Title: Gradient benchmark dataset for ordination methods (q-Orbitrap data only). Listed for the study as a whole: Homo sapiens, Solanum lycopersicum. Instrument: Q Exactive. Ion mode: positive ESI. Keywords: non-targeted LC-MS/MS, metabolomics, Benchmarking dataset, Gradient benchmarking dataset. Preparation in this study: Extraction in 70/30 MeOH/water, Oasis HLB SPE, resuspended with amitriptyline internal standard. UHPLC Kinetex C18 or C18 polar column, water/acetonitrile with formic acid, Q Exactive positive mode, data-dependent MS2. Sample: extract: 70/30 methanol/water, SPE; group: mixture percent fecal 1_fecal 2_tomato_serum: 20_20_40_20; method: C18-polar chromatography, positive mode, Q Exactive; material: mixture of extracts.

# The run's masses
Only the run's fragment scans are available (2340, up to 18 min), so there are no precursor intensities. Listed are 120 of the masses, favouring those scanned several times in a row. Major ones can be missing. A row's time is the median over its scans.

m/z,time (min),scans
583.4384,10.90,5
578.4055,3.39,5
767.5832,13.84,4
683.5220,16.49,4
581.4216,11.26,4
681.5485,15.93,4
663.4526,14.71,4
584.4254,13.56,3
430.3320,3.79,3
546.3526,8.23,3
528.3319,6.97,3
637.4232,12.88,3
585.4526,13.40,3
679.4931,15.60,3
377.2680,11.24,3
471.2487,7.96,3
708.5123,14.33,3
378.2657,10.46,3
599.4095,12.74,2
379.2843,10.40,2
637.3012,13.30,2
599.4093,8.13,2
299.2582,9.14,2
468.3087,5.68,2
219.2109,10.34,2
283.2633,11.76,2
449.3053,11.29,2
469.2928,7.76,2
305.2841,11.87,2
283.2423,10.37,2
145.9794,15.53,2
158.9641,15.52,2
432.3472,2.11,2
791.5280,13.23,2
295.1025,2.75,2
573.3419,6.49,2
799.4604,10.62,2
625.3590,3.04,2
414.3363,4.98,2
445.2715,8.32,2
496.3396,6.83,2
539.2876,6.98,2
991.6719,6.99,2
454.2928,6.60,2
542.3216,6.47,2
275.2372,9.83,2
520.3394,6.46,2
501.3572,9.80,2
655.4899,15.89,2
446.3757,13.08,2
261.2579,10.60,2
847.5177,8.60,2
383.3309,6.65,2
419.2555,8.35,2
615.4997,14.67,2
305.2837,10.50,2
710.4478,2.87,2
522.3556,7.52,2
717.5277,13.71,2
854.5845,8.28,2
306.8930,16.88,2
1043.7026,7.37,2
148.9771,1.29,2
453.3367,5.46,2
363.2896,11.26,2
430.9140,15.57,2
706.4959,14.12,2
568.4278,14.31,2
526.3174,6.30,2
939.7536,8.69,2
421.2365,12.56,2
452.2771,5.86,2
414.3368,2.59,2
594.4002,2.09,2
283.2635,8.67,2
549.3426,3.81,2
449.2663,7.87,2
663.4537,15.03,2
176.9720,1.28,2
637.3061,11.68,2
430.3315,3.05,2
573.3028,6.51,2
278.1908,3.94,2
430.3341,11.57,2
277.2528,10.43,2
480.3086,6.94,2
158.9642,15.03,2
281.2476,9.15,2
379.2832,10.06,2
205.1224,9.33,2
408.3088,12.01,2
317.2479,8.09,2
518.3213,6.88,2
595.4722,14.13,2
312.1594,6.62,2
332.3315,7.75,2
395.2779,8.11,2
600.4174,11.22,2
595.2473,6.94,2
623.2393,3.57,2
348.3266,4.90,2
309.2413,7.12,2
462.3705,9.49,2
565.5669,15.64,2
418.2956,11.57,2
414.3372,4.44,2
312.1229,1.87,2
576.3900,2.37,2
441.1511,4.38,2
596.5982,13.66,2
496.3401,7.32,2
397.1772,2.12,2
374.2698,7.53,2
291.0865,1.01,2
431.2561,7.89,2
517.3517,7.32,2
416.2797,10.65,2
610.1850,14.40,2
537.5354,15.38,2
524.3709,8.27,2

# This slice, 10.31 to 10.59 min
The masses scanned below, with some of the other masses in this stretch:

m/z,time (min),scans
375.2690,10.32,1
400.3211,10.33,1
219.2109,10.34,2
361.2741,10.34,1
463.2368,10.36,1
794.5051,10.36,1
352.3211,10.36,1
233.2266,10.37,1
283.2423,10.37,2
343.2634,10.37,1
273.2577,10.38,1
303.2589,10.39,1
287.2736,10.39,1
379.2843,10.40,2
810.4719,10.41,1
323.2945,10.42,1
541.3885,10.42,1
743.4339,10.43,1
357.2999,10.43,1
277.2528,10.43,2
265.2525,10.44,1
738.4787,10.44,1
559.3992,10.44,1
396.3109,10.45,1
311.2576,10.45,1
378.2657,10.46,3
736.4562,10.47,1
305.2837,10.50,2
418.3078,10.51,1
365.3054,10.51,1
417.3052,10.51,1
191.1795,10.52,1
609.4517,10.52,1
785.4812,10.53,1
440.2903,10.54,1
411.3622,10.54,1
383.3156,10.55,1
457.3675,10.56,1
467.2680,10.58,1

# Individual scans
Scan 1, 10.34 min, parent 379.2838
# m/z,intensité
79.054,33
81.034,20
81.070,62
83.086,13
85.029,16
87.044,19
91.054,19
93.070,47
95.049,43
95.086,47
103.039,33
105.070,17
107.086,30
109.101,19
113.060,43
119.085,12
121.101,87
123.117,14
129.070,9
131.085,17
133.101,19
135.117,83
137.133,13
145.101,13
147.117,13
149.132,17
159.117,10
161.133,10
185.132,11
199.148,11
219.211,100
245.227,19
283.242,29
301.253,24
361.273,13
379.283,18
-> The ion is C23H39O4+.
Fragment ions: 79.054 C6H7+ | 81.034 C5H5O+ | 81.070 C6H9+ | 83.086 C6H11+ | 85.029 C4H5O2+ | 87.044 C4H7O2+ | 91.054 C7H7+ | 93.070 C7H9+ | 95.049 C6H7O+ | 95.086 C7H11+ | 103.039 C4H7O3+ | 105.070 C8H9+ | 107.086 C8H11+ | 109.101 C8H13+ | 113.060 C6H9O2+ | 119.085 C9H11+ | 123.117 C9H15+ | 129.070 C10H9+ | 131.085 C10H11+ | 133.101 C10H13+ | 137.133 C10H17+ | 145.101 C11H13+ | 147.117 C11H15+ | 149.132 C11H17+ | 159.117 C12H15+ | 161.133 C12H17+ | 185.132 C14H17+ | 199.148 C15H19+ | 219.211 C16H27+ | 245.227 C18H29+ | 283.242 C21H31+ | 301.253 C21H33O+ (loss of C2H6O3) | 361.273 C23H37O3+ (loss of H2O) | 379.283 precursor

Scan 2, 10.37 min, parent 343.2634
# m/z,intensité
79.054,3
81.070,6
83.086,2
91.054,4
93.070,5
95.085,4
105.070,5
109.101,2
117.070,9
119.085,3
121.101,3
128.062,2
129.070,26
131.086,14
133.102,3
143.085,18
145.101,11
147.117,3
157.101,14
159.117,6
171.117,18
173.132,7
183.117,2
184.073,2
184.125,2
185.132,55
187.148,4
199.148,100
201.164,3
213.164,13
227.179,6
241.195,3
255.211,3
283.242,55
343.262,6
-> The ion is C23H35O2+.
Fragment ions: 81.070 C6H9+ | 91.054 C7H7+ | 93.070 C7H9+ | 105.070 C8H9+ | 117.070 C9H9+ | 129.070 C10H9+ | 131.086 C10H11+ | 143.085 C11H11+ | 145.101 C11H13+ | 157.101 C12H13+ | 159.117 C12H15+ | 171.117 C13H15+ | 173.132 C13H17+ | 185.132 C14H17+ | 187.148 C14H19+ | 199.148 C15H19+ | 213.164 C16H21+ | 227.179 C17H23+ | 283.242 C21H31+ (loss of C2H4O2) | 343.262 precursor
Ranked candidates for C23H38O4 [M+H-2H2O]+: Meteneprost, C=C1CC(O)C(C=CC(O)C(C)(C)CCCC)C1CC=CCCCC(=O)O (0.11) | not listed (0.89)

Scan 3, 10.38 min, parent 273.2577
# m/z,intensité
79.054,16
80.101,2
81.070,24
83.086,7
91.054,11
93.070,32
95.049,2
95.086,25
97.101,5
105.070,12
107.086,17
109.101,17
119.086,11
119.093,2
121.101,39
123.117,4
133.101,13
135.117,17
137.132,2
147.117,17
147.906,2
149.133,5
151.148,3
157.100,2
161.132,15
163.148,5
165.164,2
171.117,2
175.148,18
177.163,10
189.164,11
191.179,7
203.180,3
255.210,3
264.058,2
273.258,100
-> The ion is C20H33+.
Fragment ions: 79.054 C6H7+ | 81.070 C6H9+ | 83.086 C6H11+ | 91.054 C7H7+ | 93.070 C7H9+ | 95.086 C7H11+ | 97.101 C7H13+ | 105.070 C8H9+ | 107.086 C8H11+ | 109.101 C8H13+ | 119.086 C9H11+ | 123.117 C9H15+ | 133.101 C10H13+ | 137.132 C10H17+ | 147.117 C11H15+ | 149.133 C11H17+ | 151.148 C11H19+ | 161.132 C12H17+ | 163.148 C12H19+ | 165.164 C12H21+ | 175.148 C13H19+ (loss of C7H14) | 177.163 C13H21+ (loss of C7H12) | 189.164 C14H21+ (loss of C6H12) | 191.179 C14H23+ (loss of C6H10) | 203.180 C15H23+ (loss of C5H10) | 273.258 precursor

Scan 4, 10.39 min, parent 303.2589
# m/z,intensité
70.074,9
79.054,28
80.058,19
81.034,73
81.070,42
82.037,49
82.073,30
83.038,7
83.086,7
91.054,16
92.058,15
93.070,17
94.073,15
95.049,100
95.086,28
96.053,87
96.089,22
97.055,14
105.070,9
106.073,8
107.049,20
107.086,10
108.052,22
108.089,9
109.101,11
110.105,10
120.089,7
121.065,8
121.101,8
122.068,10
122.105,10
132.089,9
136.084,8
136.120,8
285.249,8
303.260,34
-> Small ions: 95.086 C7H11+, 95.049 C6H7O+, 93.070 C7H9+, 91.054 C7H7+, 83.086 C6H11+, 81.070 C6H9+, 81.034 C5H5O+, 79.054 C6H7+. Commonly read as 91.054 (benzyl or tropylium), though other structures fit.

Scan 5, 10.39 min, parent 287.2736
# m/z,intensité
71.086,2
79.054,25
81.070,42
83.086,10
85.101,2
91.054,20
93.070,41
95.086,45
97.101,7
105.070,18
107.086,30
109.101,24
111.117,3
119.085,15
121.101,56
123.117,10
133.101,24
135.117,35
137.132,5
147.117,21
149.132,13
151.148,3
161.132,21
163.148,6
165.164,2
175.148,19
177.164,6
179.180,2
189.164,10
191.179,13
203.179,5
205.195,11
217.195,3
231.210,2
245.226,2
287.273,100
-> The ion is C21H35+.
Fragment ions: 71.086 C5H11+ | 79.054 C6H7+ | 81.070 C6H9+ | 83.086 C6H11+ | 91.054 C7H7+ | 93.070 C7H9+ | 95.086 C7H11+ | 97.101 C7H13+ | 105.070 C8H9+ | 107.086 C8H11+ | 109.101 C8H13+ | 111.117 C8H15+ | 119.085 C9H11+ | 123.117 C9H15+ | 133.101 C10H13+ | 137.132 C10H17+ | 147.117 C11H15+ | 149.132 C11H17+ | 151.148 C11H19+ | 161.132 C12H17+ | 163.148 C12H19+ | 165.164 C12H21+ | 175.148 C13H19+ | 177.164 C13H21+ | 189.164 C14H21+ (loss of C7H14) | 191.179 C14H23+ (loss of C7H12) | 203.179 C15H23+ (loss of C6H12) | 205.195 C15H25+ (loss of C6H10) | 217.195 C16H25+ (loss of C5H10) | 245.226 C18H29+ (loss of C3H6) | 287.273 precursor

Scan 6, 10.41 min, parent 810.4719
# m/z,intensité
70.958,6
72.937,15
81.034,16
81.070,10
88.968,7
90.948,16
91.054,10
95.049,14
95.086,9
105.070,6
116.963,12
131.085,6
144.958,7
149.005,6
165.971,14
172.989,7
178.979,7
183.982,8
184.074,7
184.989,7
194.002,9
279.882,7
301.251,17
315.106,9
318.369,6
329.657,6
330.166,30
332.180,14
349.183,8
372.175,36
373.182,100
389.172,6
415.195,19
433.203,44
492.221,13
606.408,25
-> Small ions: 131.085 C10H11+, 105.070 C8H9+, 95.086 C7H11+, 95.049 C6H7O+, 91.054 C7H7+, 81.070 C6H9+, 81.034 C5H5O+.

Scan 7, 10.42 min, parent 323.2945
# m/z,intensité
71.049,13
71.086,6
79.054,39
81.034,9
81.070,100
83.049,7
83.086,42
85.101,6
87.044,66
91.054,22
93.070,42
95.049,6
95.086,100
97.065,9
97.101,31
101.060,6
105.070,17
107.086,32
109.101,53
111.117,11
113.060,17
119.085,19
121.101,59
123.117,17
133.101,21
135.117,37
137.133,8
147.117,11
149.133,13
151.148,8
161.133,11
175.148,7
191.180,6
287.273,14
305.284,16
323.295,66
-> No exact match. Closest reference: FA 20:2 ([M+H]+ 309.2788), shifted by +14.0157 (+CH2). Formula C21H38O2, [M+H]+. Likely change: one more CH2 (methylated form or homolog). Treat the relationship as a lead only.
Fragment ions: 79.054 C6H7+ | 81.070 C6H9+ | 83.049 C5H7O+ | 83.086 C6H11+ | 85.101 C6H13+ | 91.054 C7H7+ | 93.070 C7H9+ | 95.086 C7H11+ | 97.065 C6H9O+ | 97.101 C7H13+ | 105.070 C8H9+ | 107.086 C8H11+ | 109.101 C8H13+ | 111.117 C8H15+ | 119.085 C9H11+ | 123.117 C9H15+ | 133.101 C10H13+ | 137.133 C10H17+ | 147.117 C11H15+ | 149.133 C11H17+ | 151.148 C11H19+ | 161.133 C12H17+ | 175.148 C13H19+ | 191.180 C14H23+ | 287.273 C21H35+ (loss of 2 H2O) | 305.284 C21H37O+ (loss of H2O) | 323.295 precursor

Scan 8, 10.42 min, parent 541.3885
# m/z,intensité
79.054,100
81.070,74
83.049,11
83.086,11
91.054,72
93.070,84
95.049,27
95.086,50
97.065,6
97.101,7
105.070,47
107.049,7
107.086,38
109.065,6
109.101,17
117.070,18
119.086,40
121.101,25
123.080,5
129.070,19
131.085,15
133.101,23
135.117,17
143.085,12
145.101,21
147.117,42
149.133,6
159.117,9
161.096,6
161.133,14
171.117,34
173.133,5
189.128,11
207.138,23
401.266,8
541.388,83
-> Ion formula probably C34H53O5+.
Fragment ions: 79.054 C6H7+ | 81.070 C6H9+ | 83.049 C5H7O+ | 83.086 C6H11+ | 91.054 C7H7+ | 93.070 C7H9+ | 95.049 C6H7O+ | 95.086 C7H11+ | 97.065 C6H9O+ | 97.101 C7H13+ | 105.070 C8H9+ | 107.049 C7H7O+ | 107.086 C8H11+ | 109.065 C7H9O+ | 109.101 C8H13+ | 117.070 C9H9+ | 119.086 C9H11+ | 123.080 C8H11O+ | 129.070 C10H9+ | 131.085 C10H11+ | 133.101 C10H13+ | 143.085 C11H11+ | 145.101 C11H13+ | 147.117 C11H15+ | 149.133 C11H17+ | 159.117 C12H15+ | 161.096 C11H13O+ | 161.133 C12H17+ | 171.117 C13H15+ | 173.133 C13H17+ | 189.128 C13H17O+ | 207.138 C13H19O2+ | 541.388 precursor

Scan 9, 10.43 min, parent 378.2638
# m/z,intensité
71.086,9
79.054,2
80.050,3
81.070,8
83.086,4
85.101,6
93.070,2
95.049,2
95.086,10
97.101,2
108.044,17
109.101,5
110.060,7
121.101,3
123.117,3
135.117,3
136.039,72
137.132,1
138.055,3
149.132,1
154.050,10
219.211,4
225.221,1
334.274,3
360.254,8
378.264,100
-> The ion is C22H36NO4+. Likely class: Benzene and substituted derivatives.
Fragment ions: 71.086 C5H11+ | 80.050 C5H6N+ | 81.070 C6H9+ | 83.086 C6H11+ | 85.101 C6H13+ | 95.086 C7H11+ | 108.044 C6H6NO+ | 109.101 C8H13+ | 110.060 C6H8NO+ | 123.117 C9H15+ | 136.039 C7H6NO2+ | 154.050 C7H8NO3+ | 219.211 C16H27+ | 360.254 C22H34NO3+ (loss of H2O) | 378.264 precursor

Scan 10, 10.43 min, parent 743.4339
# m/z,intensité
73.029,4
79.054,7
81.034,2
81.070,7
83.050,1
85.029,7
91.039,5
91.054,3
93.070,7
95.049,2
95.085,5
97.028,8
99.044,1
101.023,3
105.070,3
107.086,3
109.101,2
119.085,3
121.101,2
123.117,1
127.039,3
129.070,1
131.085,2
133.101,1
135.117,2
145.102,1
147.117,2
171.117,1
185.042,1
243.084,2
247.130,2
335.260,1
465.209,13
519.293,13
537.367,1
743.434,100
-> Likely formula C40H64O11 ([M+Na]+, ion C40H64NaO11+).
Fragment ions: 73.029 C3H5O2+ | 79.054 C6H7+ | 81.034 C5H5O+ | 81.070 C6H9+ | 83.050 C5H7O+ | 85.029 C4H5O2+ | 91.039 C3H7O3+ | 91.054 C7H7+ | 93.070 C7H9+ | 95.049 C6H7O+ | 95.085 C7H11+ | 97.028 C5H5O2+ | 99.044 C5H7O2+ | 101.023 C4H5O3+ | 105.070 C8H9+ | 107.086 C8H11+ | 109.101 C8H13+ | 119.085 C9H11+ | 123.117 C9H15+ | 127.039 C6H7O3+ | 129.070 C10H9+ | 131.085 C10H11+ | 133.101 C10H13+ | 145.102 C11H13+ | 147.117 C11H15+ | 171.117 C13H15+ | 185.042 C6H10NaO5+ | 243.084 C9H16NaO6+ | 247.130 C13H20NaO3+ | 465.209 C22H34NaO9+ | 519.293 C27H44NaO8+ | 743.434 precursor

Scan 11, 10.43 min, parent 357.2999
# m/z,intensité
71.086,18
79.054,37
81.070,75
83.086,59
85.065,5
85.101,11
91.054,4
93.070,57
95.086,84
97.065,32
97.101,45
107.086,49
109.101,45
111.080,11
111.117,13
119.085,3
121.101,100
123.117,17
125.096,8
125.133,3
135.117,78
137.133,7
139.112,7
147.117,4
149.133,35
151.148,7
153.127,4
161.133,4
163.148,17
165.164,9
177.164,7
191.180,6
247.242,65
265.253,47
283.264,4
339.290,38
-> MG 18:1, C21H40O4, [M+H]+ (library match). (monoacylglycerol).
Fragment ions: 79.054 C6H7+ | 81.070 C6H9+ | 83.086 C6H11+ | 85.065 C5H9O+ | 85.101 C6H13+ | 93.070 C7H9+ | 95.086 C7H11+ | 97.065 C6H9O+ | 97.101 C7H13+ | 107.086 C8H11+ | 109.101 C8H13+ | 111.080 C7H11O+ | 111.117 C8H15+ | 123.117 C9H15+ | 125.096 C8H13O+ | 125.133 C9H17+ | 137.133 C10H17+ | 139.112 C9H15O+ | 149.133 C11H17+ | 151.148 C11H19+ | 163.148 C12H19+ | 165.164 C12H21+ | 191.180 C14H23+ | 247.242 C18H31+ | 265.253 C18H33O+ (loss of C3H8O3) | 339.290 C21H39O3+ (loss of H2O)

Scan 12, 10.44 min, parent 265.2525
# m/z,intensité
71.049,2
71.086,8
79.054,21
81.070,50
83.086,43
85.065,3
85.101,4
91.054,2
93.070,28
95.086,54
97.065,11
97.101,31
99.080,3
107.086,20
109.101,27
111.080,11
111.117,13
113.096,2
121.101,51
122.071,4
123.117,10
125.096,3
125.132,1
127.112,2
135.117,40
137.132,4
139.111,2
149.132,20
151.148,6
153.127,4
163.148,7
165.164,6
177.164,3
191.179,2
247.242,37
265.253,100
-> The ion is C18H33O+. Likely class: Fatty Acyls.
Fragment ions: 71.086 C5H11+ | 79.054 C6H7+ | 81.070 C6H9+ | 83.086 C6H11+ | 85.065 C5H9O+ | 85.101 C6H13+ | 91.054 C7H7+ | 93.070 C7H9+ | 95.086 C7H11+ | 97.065 C6H9O+ | 97.101 C7H13+ | 99.080 C6H11O+ | 107.086 C8H11+ | 109.101 C8H13+ | 111.080 C7H11O+ | 111.117 C8H15+ | 123.117 C9H15+ | 125.096 C8H13O+ | 137.132 C10H17+ | 139.111 C9H15O+ | 149.132 C11H17+ | 151.148 C11H19+ | 153.127 C10H17O+ | 163.148 C12H19+ | 165.164 C12H21+ | 177.164 C13H21+ (loss of C5H12O) | 191.179 C14H23+ (loss of C4H10O) | 247.242 C18H31+ (loss of H2O) | 265.253 precursor

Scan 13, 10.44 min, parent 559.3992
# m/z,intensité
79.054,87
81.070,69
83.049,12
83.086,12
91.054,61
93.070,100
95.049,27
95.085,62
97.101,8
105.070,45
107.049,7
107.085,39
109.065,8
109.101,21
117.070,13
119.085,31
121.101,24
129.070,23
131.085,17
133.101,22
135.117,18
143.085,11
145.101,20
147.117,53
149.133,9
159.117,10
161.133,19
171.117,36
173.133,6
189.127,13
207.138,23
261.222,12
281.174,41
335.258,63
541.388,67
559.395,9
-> Ion formula probably C34H55O6+.
Fragment ions: 79.054 C6H7+ | 81.070 C6H9+ | 83.049 C5H7O+ | 83.086 C6H11+ | 91.054 C7H7+ | 93.070 C7H9+ | 95.049 C6H7O+ | 95.085 C7H11+ | 97.101 C7H13+ | 105.070 C8H9+ | 107.049 C7H7O+ | 107.085 C8H11+ | 109.065 C7H9O+ | 109.101 C8H13+ | 117.070 C9H9+ | 119.085 C9H11+ | 129.070 C10H9+ | 131.085 C10H11+ | 133.101 C10H13+ | 143.085 C11H11+ | 145.101 C11H13+ | 147.117 C11H15+ | 149.133 C11H17+ | 159.117 C12H15+ | 161.133 C12H17+ | 171.117 C13H15+ | 173.133 C13H17+ | 189.127 C13H17O+ | 207.138 C13H19O2+ | 261.222 C18H29O+ | 281.174 C16H25O4+ | 335.258 C21H35O3+ | 541.388 C34H53O5+ (loss of H2O) | 559.395 precursor

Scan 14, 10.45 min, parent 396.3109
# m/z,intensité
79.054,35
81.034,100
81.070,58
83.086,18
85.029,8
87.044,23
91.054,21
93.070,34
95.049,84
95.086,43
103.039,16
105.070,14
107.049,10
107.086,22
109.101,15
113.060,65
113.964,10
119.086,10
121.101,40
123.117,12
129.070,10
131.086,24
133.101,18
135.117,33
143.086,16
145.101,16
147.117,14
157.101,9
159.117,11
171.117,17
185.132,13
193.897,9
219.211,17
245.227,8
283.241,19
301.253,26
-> The ion is C23H42NO4+.
Fragment ions: 79.054 C6H7+ | 81.034 C5H5O+ | 81.070 C6H9+ | 83.086 C6H11+ | 85.029 C4H5O2+ | 87.044 C4H7O2+ | 91.054 C7H7+ | 93.070 C7H9+ | 95.049 C6H7O+ | 95.086 C7H11+ | 103.039 C4H7O3+ | 105.070 C8H9+ | 107.049 C7H7O+ | 107.086 C8H11+ | 109.101 C8H13+ | 113.060 C6H9O2+ | 119.086 C9H11+ | 123.117 C9H15+ | 129.070 C10H9+ | 131.086 C10H11+ | 133.101 C10H13+ | 143.086 C11H11+ | 145.101 C11H13+ | 147.117 C11H15+ | 157.101 C12H13+ | 159.117 C12H15+ | 171.117 C13H15+ | 185.132 C14H17+ | 219.211 C16H27+ | 245.227 C18H29+ | 283.241 C21H31+ | 301.253 C21H33O+

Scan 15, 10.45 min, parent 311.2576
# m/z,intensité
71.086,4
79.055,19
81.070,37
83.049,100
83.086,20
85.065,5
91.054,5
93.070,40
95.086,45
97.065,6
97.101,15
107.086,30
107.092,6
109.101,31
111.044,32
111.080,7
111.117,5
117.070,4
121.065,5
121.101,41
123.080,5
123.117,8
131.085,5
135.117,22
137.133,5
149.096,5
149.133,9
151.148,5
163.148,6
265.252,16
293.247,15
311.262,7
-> Level 3: related to FA 20:2, with +O -CH2 (+1.9793 Da). Formula C19H34O3, [M+H]+. Treat the relationship as a lead only.
Fragment ions: 79.055 C6H7+ | 81.070 C6H9+ | 83.049 C5H7O+ | 83.086 C6H11+ | 85.065 C5H9O+ | 91.054 C7H7+ | 93.070 C7H9+ | 95.086 C7H11+ | 97.065 C6H9O+ | 97.101 C7H13+ | 107.086 C8H11+ | 109.101 C8H13+ | 111.044 C6H7O2+ | 111.080 C7H11O+ | 111.117 C8H15+ | 121.065 C8H9O+ | 123.080 C8H11O+ | 123.117 C9H15+ | 137.133 C10H17+ | 149.096 C10H13O+ | 149.133 C11H17+ | 151.148 C11H19+ | 163.148 C12H19+ | 293.247 C19H33O2+ (loss of H2O)

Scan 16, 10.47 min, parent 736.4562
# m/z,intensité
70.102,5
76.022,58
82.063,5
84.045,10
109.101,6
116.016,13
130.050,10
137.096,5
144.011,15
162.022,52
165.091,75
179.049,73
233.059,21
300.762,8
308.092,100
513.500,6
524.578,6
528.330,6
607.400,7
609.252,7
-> Likely formula C39H65N3O8S ([M+H]+, ion C39H66N3O8S+).
Fragment ions: 76.022 C2H6NS+ | 84.045 C4H6NO+ | 109.101 C8H13+ | 116.016 C4H6NOS+ | 130.050 C5H8NO3+ | 137.096 C9H13O+ | 144.011 C5H6NO2S+ | 162.022 C5H8NO3S+ | 165.091 C10H13O2+

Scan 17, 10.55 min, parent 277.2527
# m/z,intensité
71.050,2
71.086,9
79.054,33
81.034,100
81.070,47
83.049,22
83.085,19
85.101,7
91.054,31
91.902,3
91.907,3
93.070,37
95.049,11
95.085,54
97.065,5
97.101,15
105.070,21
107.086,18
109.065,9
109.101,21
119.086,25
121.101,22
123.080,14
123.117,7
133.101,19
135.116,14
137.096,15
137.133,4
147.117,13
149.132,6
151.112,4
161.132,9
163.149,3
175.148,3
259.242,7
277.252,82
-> The ion is C19H33O+.
Fragment ions: 71.086 C5H11+ | 79.054 C6H7+ | 81.034 C5H5O+ | 81.070 C6H9+ | 83.049 C5H7O+ | 83.085 C6H11+ | 85.101 C6H13+ | 91.054 C7H7+ | 93.070 C7H9+ | 95.049 C6H7O+ | 95.085 C7H11+ | 97.065 C6H9O+ | 97.101 C7H13+ | 105.070 C8H9+ | 107.086 C8H11+ | 109.065 C7H9O+ | 109.101 C8H13+ | 119.086 C9H11+ | 123.080 C8H11O+ | 123.117 C9H15+ | 133.101 C10H13+ | 137.096 C9H13O+ | 147.117 C11H15+ | 149.132 C11H17+ | 161.132 C12H17+ | 259.242 C19H31+ (loss of H2O) | 277.252 precursor

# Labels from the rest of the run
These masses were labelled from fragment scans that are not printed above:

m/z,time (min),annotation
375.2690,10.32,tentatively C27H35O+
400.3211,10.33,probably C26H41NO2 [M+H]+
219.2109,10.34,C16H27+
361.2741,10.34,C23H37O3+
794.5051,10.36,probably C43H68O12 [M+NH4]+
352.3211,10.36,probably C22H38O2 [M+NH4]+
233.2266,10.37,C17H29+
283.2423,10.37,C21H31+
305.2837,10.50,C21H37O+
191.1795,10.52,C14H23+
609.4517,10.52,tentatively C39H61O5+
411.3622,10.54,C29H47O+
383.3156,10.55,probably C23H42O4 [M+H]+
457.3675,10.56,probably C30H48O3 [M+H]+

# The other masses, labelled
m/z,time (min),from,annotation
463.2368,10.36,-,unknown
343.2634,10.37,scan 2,C23H35O2+
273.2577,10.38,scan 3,C20H33+
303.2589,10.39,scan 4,unknown
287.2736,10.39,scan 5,C21H35+
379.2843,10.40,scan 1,C23H39O4+
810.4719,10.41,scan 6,unknown
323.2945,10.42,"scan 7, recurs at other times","probably C21H38O2 [M+H]+ (perhaps background, or a peak's tail)"
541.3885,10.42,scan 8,tentatively C34H53O5+
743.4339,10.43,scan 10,probably C40H64O11 [M+Na]+
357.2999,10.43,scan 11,"putatively MG 18:1, C21H40O4 [M+H]+"
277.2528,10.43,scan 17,C19H33O+
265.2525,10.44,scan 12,C18H33O+
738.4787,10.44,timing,probably [M+NH4]+ of the molecule that gives 743.4339 (C40H64O11)
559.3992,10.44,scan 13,tentatively C34H55O6+
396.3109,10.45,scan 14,C23H42NO4+
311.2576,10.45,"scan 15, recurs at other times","probably C19H34O3 [M+H]+ (perhaps background, or a peak's tail)"
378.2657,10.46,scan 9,C22H36NO4+
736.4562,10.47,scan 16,probably C39H65N3O8S [M+H]+
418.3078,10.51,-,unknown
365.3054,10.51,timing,probably [M+H-H2O]+ of the molecule that gives 383.3156 (C23H42O4)
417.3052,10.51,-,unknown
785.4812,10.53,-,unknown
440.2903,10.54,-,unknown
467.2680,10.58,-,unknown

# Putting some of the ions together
- At 10.43 min, 2 masses probably come from one molecule, C40H64O11: 743.4339 [M+Na]+ and 738.4787 [M+NH4]+.
- At 10.55 min, 2 masses probably come from one molecule, C23H42O4: 383.3156 [M+H]+ and 365.3054 [M+H-H2O]+.